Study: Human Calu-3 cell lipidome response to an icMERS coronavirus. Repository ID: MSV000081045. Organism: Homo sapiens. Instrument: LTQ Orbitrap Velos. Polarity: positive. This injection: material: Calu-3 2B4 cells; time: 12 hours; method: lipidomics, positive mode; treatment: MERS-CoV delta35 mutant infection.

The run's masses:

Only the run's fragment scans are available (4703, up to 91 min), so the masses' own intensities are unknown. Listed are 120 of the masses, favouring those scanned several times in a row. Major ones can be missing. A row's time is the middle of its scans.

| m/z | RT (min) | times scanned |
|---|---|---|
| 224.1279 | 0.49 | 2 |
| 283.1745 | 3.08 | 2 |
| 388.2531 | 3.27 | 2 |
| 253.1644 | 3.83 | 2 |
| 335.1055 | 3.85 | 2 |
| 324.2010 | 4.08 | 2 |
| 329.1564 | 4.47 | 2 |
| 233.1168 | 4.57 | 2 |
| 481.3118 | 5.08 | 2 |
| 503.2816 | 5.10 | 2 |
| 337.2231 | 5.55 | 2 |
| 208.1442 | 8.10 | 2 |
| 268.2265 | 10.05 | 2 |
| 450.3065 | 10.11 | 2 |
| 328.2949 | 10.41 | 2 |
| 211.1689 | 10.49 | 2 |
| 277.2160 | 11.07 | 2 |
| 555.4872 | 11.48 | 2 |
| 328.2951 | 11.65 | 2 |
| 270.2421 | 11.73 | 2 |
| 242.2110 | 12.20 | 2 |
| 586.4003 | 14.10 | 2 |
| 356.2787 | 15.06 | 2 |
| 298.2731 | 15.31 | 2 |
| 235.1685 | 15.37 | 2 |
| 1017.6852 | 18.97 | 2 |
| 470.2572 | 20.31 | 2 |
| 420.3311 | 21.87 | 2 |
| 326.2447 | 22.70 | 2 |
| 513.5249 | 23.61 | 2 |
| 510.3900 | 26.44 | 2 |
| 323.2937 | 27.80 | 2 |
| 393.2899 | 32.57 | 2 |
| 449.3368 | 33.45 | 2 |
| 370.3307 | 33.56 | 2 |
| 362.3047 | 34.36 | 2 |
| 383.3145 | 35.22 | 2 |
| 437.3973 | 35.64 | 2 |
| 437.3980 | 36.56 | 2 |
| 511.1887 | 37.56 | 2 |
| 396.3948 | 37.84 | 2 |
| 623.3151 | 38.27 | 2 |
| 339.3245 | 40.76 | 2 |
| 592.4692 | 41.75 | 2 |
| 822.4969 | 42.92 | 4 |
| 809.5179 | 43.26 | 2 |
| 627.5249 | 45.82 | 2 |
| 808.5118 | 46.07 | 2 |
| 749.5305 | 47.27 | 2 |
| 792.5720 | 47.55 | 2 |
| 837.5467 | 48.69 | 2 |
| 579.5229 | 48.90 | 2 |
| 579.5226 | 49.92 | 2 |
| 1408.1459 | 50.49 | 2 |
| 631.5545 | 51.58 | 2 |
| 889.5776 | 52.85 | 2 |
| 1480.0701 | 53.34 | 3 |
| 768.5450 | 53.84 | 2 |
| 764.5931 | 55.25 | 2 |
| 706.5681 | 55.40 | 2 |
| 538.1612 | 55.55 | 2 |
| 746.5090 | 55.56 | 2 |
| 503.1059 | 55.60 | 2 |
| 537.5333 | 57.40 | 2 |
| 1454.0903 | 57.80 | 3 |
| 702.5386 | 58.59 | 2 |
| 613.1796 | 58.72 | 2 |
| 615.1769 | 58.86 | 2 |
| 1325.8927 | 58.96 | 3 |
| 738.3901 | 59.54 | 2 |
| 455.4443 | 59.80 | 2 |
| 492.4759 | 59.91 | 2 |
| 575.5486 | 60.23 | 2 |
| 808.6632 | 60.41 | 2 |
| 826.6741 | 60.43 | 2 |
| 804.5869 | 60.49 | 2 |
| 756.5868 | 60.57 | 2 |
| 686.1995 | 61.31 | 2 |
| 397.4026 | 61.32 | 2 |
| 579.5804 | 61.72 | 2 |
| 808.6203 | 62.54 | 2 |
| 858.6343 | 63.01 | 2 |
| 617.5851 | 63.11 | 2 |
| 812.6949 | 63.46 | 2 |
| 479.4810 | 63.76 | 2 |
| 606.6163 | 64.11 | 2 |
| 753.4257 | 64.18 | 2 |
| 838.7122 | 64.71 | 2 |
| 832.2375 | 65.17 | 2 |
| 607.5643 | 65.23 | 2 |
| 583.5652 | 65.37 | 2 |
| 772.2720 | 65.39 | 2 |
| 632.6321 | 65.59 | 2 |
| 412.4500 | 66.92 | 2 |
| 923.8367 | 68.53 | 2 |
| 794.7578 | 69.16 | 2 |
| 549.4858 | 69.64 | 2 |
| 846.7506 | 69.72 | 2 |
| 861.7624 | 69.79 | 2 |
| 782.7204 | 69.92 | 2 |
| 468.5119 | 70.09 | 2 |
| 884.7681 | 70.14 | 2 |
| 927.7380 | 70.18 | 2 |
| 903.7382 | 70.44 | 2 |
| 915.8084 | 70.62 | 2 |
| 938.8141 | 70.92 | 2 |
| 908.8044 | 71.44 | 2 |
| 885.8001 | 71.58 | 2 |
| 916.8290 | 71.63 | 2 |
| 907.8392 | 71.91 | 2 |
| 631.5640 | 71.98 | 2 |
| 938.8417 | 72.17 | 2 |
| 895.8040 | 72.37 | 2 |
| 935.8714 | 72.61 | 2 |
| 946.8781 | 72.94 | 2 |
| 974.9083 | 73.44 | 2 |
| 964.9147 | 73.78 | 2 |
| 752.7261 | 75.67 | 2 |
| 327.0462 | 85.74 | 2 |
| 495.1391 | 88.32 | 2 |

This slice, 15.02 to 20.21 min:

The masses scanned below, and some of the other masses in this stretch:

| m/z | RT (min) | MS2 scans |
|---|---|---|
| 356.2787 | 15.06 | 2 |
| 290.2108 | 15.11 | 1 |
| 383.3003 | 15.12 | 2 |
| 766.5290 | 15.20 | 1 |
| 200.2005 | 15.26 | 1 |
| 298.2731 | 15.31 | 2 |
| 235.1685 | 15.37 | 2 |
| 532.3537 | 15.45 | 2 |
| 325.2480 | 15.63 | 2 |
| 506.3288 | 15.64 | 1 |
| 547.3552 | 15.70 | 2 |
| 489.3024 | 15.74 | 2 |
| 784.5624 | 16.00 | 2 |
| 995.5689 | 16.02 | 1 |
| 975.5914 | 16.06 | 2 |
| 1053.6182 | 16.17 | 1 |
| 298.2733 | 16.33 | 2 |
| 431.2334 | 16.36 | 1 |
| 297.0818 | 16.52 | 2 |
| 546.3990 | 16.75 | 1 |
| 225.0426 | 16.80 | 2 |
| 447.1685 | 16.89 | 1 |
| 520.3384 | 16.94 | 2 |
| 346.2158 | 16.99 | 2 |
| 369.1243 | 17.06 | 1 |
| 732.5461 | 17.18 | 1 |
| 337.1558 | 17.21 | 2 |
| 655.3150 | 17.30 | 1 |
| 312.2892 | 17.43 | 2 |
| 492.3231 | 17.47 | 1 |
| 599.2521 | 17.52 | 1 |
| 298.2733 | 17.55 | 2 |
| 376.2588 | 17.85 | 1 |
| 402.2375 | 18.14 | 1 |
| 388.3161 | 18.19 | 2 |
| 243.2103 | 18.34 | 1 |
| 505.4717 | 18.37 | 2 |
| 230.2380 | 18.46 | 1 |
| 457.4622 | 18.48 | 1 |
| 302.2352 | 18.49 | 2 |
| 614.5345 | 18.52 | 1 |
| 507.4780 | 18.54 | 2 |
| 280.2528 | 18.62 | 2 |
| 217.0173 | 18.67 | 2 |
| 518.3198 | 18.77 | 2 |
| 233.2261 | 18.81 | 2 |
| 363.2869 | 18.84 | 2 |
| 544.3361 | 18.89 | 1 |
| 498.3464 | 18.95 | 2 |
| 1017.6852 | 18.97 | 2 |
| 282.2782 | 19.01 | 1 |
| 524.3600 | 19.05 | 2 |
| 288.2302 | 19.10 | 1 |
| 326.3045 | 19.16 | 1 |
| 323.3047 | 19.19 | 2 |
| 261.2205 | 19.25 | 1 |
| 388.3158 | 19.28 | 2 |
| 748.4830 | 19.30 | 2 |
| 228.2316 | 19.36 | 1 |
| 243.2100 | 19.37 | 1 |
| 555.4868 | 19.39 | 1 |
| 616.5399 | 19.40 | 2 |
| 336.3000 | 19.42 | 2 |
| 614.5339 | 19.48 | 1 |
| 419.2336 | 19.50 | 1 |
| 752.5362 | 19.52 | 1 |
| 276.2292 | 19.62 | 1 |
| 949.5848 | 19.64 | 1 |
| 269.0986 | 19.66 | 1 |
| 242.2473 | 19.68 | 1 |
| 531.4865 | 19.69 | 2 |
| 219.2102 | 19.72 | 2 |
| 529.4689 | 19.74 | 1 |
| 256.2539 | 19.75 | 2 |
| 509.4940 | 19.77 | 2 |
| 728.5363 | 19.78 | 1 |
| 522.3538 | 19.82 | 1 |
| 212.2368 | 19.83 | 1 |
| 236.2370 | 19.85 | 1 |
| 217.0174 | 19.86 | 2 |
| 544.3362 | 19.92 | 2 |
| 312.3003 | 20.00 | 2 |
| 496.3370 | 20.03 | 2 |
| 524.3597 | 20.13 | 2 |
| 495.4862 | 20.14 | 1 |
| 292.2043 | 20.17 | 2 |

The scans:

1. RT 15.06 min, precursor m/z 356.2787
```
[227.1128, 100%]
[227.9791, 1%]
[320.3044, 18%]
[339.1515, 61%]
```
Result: Tentative composition C20H38NO4+. Some main peaks are unassigned, so the spectrum may be mixed.

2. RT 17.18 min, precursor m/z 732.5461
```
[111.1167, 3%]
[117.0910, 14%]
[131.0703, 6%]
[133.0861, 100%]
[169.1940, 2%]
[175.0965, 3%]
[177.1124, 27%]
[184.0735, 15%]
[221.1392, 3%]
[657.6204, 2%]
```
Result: Tentatively CCCCCCCCCCCCOCCOCCOCCOCCOCCOCCOCCOCCOCCOCCOCCOCCO or a related isomer (C36H74O13, [M+NH4]+). Confidence 0.56.
Assigned peaks: 117.0910 = C6H13O2+; 131.0703 = C6H11O3+; 133.0861 = C6H13O3+; 177.1124 = C8H17O4+

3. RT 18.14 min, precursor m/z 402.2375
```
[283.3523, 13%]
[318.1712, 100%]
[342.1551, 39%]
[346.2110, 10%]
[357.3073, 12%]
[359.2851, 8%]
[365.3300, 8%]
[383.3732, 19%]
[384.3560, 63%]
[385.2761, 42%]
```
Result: Tentative composition C22H32N3O4+.

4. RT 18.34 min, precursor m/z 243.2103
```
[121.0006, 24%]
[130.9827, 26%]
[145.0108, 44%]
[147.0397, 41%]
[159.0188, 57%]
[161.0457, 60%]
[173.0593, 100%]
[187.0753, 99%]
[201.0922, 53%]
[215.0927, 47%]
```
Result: The ion is C18H27+. This ion alone may not settle the call. Some main peaks are unassigned, so the spectrum may be mixed.

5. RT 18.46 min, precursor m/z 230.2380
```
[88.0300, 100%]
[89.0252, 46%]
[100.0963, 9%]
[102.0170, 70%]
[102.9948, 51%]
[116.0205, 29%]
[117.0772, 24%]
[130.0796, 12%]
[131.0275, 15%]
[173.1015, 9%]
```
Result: No formula scored well. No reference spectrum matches.

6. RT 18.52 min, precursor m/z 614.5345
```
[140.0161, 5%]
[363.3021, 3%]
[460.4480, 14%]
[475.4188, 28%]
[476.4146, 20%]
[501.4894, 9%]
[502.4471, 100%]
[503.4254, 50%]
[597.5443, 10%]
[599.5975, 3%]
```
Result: Likely inorganic or metal-containing ion. This scan alone may not settle the call. Confidence 0.78.

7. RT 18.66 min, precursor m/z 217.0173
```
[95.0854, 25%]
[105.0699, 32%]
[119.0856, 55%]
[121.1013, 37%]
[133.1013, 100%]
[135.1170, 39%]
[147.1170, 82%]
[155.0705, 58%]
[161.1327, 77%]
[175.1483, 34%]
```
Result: No formula scored well. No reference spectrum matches.

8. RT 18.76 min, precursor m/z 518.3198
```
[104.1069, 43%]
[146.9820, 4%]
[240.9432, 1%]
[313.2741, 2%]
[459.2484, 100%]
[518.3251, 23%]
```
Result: Probably LPC 16:0, C24H50NO7P, as [M+Na]+. Confidence 0.73.
Assigned peaks: 104.1069 = C5H14NO+; 459.2484 = C21H41NaO7P+ (loss of C3H9N); 518.3251 = C24H50NNaO7P+ (precursor)

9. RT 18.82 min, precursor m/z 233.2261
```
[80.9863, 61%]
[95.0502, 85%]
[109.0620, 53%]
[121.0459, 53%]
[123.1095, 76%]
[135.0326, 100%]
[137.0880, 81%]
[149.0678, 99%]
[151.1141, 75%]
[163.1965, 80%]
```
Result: The ion is C17H29+. This scan alone may not settle the call. Some main peaks are unassigned, so the spectrum may be mixed.

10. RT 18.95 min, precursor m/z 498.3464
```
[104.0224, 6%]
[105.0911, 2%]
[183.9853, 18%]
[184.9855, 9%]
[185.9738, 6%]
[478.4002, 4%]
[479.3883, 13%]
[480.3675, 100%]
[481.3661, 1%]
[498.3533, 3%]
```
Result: Tentative composition C24H51NO7P+. What was isolated is the M+2 isotope of that ion.

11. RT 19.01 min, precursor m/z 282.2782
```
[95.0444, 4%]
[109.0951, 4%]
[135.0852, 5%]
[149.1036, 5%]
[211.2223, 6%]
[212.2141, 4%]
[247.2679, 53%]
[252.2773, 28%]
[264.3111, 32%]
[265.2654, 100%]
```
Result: Tentative composition C18H36NO+. Some main peaks are unassigned, so the spectrum may be mixed.

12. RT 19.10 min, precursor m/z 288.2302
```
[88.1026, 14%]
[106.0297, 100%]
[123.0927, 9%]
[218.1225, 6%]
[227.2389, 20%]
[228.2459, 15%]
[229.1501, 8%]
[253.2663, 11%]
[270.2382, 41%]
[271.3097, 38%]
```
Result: Tentative composition C17H31NNaO+. This ion alone may not settle the call.

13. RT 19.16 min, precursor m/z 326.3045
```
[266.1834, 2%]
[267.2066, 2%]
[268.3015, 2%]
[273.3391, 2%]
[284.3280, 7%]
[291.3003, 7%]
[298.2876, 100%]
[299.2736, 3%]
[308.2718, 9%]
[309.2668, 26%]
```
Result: Tentative composition C20H40NO2+. Confidence 0.78.

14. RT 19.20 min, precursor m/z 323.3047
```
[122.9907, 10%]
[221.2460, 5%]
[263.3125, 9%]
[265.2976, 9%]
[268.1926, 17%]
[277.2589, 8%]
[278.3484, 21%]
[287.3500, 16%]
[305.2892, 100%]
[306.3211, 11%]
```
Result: Tentative composition C20H39N2O+. This scan alone may not settle the call. Some main peaks are unassigned, so the spectrum may be mixed.

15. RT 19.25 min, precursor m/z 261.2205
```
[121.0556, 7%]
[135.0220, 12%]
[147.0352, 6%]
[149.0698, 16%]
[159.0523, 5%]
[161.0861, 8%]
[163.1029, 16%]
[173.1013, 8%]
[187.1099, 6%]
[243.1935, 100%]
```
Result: Tentative composition C18H29O+. This scan alone may not settle the call. Some main peaks are unassigned, so the spectrum may be mixed.

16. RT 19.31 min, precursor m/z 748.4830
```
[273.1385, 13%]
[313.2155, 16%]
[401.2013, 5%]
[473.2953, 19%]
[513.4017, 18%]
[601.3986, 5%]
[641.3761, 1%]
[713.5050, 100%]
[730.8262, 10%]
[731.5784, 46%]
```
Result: Tentative composition C38H70NO13+. This scan alone may not settle the call. Some main peaks are unassigned, so the spectrum may be mixed.

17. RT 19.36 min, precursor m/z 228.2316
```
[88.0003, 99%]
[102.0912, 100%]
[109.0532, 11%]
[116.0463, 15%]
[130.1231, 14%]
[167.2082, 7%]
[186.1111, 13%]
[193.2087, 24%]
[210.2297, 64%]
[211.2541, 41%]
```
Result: Tentative composition C14H30NO+. Some main peaks are unassigned, so the spectrum may be mixed.

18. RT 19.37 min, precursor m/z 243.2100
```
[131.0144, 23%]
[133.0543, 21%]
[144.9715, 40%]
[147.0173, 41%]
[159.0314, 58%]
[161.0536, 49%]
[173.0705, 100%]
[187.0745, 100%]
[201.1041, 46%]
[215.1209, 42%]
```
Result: The ion is C18H27+. This scan alone may not settle the call. Some main peaks are unassigned, so the spectrum may be mixed.

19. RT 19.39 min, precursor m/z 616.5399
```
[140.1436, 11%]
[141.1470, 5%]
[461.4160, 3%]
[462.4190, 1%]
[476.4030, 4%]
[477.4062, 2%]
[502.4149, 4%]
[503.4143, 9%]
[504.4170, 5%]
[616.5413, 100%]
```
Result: Likely inorganic or metal-containing ion. This scan alone may not settle the call. Confidence 0.78.

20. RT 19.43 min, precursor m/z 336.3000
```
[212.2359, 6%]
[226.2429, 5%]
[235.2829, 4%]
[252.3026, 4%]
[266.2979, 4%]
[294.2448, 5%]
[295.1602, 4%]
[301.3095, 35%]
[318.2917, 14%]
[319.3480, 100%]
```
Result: Tentative composition C20H38N3O+. This scan alone may not settle the call. Some main peaks are unassigned, so the spectrum may be mixed.

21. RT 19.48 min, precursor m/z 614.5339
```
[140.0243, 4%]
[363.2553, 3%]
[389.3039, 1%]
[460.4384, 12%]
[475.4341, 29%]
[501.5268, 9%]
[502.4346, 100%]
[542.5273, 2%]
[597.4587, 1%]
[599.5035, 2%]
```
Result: Tentative composition C36H72NO6+. This scan alone may not settle the call.

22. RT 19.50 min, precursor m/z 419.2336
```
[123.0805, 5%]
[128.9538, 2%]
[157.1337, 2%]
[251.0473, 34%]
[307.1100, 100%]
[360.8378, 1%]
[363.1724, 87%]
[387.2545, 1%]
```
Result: Tentatively CC(C)(C)c1ccc(OP(=O)(O)Oc2ccccc2C(C)(C)C)c(C(C)(C)C)c1 or a related isomer (C24H35O4P, [M+H]+). Confidence 0.50.
Chance of each structure for C24H35O4P [M+H]+: CC(C)(C)c1ccc(OP(=O)(O)Oc2ccccc2C(C)(C)C)c(C(C)(C)C)c1 (13%); CC(C)(C)c1ccc(OP(=O)(O)Oc2ccc(C(C)(C)C)cc2C(C)(C)C)cc1 (in silico) (5%); not listed (82%)
Assigned peaks: 123.0805 = C8H11O+; 251.0473 = C12H12O4P+; 307.1100 = C16H20O4P+; 363.1724 = C20H28O4P+ (loss of C4H8)

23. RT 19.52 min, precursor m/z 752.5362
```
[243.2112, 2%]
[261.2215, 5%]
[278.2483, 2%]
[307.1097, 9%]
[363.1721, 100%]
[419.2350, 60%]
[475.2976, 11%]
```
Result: Candidate ion formulas, none certain: C46H75NO5P+, score 0.13. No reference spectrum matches.

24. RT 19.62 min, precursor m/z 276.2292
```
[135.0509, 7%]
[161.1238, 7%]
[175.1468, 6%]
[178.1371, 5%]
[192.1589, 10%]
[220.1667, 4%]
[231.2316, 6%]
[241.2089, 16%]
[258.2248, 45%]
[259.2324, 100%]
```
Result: The ion is C16H31NNaO+. This ion alone may not settle the call. Some main peaks are unassigned, so the spectrum may be mixed.

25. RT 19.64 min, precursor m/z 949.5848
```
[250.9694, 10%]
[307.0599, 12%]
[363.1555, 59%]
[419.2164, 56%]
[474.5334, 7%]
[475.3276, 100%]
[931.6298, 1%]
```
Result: Tentative composition C56H87O8P2+. This scan alone may not settle the call.

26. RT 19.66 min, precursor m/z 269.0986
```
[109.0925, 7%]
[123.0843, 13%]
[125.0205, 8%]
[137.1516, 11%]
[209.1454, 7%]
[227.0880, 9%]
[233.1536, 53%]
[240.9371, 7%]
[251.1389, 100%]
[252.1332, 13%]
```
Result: Tentative composition C17H17OS+. This scan alone may not settle the call. Some main peaks are unassigned, so the spectrum may be mixed.

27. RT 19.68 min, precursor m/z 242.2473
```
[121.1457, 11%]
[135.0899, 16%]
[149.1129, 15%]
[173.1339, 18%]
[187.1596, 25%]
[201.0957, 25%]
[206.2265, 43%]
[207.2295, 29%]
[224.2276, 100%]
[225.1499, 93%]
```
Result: Tentative composition C15H32NO+. Some main peaks are unassigned, so the spectrum may be mixed.

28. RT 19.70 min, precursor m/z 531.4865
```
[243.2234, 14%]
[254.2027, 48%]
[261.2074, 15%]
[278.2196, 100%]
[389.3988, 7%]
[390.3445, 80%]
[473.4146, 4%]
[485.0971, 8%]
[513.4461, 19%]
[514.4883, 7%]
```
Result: Tentative composition C34H63N2O2+. This scan alone may not settle the call. Some main peaks are unassigned, so the spectrum may be mixed.

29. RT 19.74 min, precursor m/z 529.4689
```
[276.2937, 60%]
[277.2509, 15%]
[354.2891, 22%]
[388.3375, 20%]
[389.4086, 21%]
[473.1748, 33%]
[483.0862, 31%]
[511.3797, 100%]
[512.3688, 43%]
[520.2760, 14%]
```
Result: Tentative composition C32H62N2NaO2+. This ion alone may not settle the call. Some main peaks are unassigned, so the spectrum may be mixed.

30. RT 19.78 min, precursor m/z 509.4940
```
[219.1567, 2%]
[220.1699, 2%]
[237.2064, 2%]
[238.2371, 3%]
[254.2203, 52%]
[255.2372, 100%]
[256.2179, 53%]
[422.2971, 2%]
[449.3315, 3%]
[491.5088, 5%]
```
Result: Tentative composition C32H63N2O2+. What was isolated is the M+2 isotope of that ion.

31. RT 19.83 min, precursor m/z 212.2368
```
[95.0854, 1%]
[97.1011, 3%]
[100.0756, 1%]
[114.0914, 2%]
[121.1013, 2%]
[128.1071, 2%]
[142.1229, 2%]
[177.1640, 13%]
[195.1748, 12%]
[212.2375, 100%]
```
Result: Low-mass fragments fit 97.1011 C7H13+. No formula scored well. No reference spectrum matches.

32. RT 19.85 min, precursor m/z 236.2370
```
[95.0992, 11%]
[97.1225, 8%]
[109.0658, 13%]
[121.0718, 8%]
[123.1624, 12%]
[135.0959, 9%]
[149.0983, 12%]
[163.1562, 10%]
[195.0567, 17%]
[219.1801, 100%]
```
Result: Tentative composition C16H30N+. This scan alone may not settle the call. Some main peaks are unassigned, so the spectrum may be mixed.

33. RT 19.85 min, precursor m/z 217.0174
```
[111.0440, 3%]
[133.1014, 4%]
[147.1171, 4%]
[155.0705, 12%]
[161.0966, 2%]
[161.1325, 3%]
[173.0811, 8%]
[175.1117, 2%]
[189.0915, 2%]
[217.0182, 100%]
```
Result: Low-mass fragments fit 111.0440 C6H7O2+. No formula scored well. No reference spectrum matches.

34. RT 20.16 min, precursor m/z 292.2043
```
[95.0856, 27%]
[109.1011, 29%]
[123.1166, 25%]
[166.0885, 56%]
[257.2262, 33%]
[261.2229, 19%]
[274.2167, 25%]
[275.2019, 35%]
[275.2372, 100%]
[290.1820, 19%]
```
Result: Low-mass fragments fit 123.1166 C9H15+, 109.1011 C8H13+, 95.0856 C7H11+. No formula scored well. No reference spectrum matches.

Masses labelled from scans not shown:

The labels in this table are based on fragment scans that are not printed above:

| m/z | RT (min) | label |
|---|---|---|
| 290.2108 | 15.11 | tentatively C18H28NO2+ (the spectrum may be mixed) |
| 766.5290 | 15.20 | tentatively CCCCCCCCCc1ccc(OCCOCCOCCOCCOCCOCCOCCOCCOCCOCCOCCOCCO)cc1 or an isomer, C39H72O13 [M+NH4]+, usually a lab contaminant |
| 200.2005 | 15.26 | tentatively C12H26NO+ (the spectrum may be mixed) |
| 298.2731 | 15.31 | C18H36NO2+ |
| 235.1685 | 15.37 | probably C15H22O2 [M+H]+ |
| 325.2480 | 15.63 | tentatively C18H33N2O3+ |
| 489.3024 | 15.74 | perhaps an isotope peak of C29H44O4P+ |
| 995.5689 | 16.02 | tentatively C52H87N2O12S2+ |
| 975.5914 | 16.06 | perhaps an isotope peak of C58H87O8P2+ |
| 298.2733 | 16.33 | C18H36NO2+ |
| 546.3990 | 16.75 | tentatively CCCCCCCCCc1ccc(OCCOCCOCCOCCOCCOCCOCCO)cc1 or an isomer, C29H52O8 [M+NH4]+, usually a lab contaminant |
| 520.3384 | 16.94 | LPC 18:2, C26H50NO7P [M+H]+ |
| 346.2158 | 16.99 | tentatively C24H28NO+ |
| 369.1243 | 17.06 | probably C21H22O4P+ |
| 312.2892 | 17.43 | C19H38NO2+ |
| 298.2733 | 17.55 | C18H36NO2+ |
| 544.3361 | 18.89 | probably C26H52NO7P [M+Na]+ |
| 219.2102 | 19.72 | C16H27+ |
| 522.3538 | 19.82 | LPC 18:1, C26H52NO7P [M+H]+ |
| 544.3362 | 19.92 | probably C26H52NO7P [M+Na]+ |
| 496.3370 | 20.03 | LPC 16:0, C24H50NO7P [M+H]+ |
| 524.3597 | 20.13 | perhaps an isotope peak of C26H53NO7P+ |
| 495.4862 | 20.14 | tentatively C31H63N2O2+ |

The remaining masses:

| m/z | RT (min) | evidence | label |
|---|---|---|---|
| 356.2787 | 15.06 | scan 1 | tentatively C20H38NO4+ (the spectrum may be mixed) |
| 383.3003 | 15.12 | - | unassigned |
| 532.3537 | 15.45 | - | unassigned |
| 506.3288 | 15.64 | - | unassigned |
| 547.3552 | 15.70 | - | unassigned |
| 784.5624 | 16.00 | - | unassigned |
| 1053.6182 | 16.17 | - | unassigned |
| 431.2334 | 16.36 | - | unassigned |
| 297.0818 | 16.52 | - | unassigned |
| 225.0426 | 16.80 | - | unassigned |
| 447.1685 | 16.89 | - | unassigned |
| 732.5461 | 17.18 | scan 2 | tentatively CCCCCCCCCCCCOCCOCCOCCOCCOCCOCCOCCOCCOCCOCCOCCOCCO or an isomer, C36H74O13 [M+NH4]+, usually a lab contaminant |
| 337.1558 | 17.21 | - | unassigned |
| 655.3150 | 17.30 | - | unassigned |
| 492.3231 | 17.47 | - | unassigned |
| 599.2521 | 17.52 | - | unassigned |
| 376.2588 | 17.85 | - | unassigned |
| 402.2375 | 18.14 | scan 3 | tentatively C22H32N3O4+ |
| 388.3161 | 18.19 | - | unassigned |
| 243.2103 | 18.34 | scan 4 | probably C18H27+ (the spectrum may be mixed) |
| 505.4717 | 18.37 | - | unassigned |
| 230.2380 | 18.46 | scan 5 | unassigned |
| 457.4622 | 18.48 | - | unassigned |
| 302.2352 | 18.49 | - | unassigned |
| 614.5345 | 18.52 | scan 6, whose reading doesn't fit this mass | unassigned |
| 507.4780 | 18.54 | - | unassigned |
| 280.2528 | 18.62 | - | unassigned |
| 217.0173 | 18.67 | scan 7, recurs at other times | unassigned (perhaps background, or a peak's tail) |
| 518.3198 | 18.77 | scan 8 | likely LPC 16:0, C24H50NO7P [M+Na]+ |
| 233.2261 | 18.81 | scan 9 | probably C17H29+ (the spectrum may be mixed) |
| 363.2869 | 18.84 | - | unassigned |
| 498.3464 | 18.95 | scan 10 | perhaps an isotope peak of C24H51NO7P+ |
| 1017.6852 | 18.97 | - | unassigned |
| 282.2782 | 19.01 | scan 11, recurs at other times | tentatively C18H36NO+ (the spectrum may be mixed) (perhaps background, or a peak's tail) |
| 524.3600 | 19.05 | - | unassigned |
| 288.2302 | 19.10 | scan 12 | tentatively C17H31NNaO+ |
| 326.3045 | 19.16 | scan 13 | tentatively C20H40NO2+ |
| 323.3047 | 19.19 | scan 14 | tentatively C20H39N2O+ (the spectrum may be mixed) |
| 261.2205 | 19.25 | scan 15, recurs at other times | tentatively C18H29O+ (the spectrum may be mixed) (perhaps background, or a peak's tail) |
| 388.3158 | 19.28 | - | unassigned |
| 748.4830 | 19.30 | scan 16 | tentatively C38H70NO13+ (the spectrum may be mixed) |
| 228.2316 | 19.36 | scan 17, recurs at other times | tentatively C14H30NO+ (the spectrum may be mixed) (perhaps background, or a peak's tail) |
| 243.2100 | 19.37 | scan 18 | probably C18H27+ (the spectrum may be mixed) |
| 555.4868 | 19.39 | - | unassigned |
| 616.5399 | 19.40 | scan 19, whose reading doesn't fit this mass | unassigned |
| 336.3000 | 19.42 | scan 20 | tentatively C20H38N3O+ (the spectrum may be mixed) |
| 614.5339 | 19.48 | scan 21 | tentatively C36H72NO6+ |
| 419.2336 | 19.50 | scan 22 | tentatively CC(C)(C)c1ccc(OP(=O)(O)Oc2ccccc2C(C)(C)C)c(C(C)(C)C)c1 or an isomer, C24H35O4P [M+H]+, usually a lab contaminant |
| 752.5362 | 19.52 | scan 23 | unassigned |
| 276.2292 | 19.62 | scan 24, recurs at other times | probably C16H31NNaO+ (the spectrum may be mixed) (perhaps background, or a peak's tail) |
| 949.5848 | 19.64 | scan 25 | tentatively C56H87O8P2+ |
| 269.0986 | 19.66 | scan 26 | tentatively C17H17OS+ (the spectrum may be mixed) |
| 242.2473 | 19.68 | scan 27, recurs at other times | tentatively C15H32NO+ (the spectrum may be mixed) (perhaps background, or a peak's tail) |
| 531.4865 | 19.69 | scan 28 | tentatively C34H63N2O2+ (the spectrum may be mixed) |
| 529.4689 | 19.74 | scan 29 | tentatively C32H62N2NaO2+ (the spectrum may be mixed) |
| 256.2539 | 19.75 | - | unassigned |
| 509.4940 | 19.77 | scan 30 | perhaps an isotope peak of C32H63N2O2+ |
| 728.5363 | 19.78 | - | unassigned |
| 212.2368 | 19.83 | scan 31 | unassigned |
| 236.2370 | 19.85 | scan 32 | tentatively C16H30N+ (the spectrum may be mixed) |
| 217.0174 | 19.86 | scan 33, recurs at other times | unassigned (perhaps background, or a peak's tail) |
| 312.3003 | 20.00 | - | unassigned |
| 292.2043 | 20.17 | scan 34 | unassigned |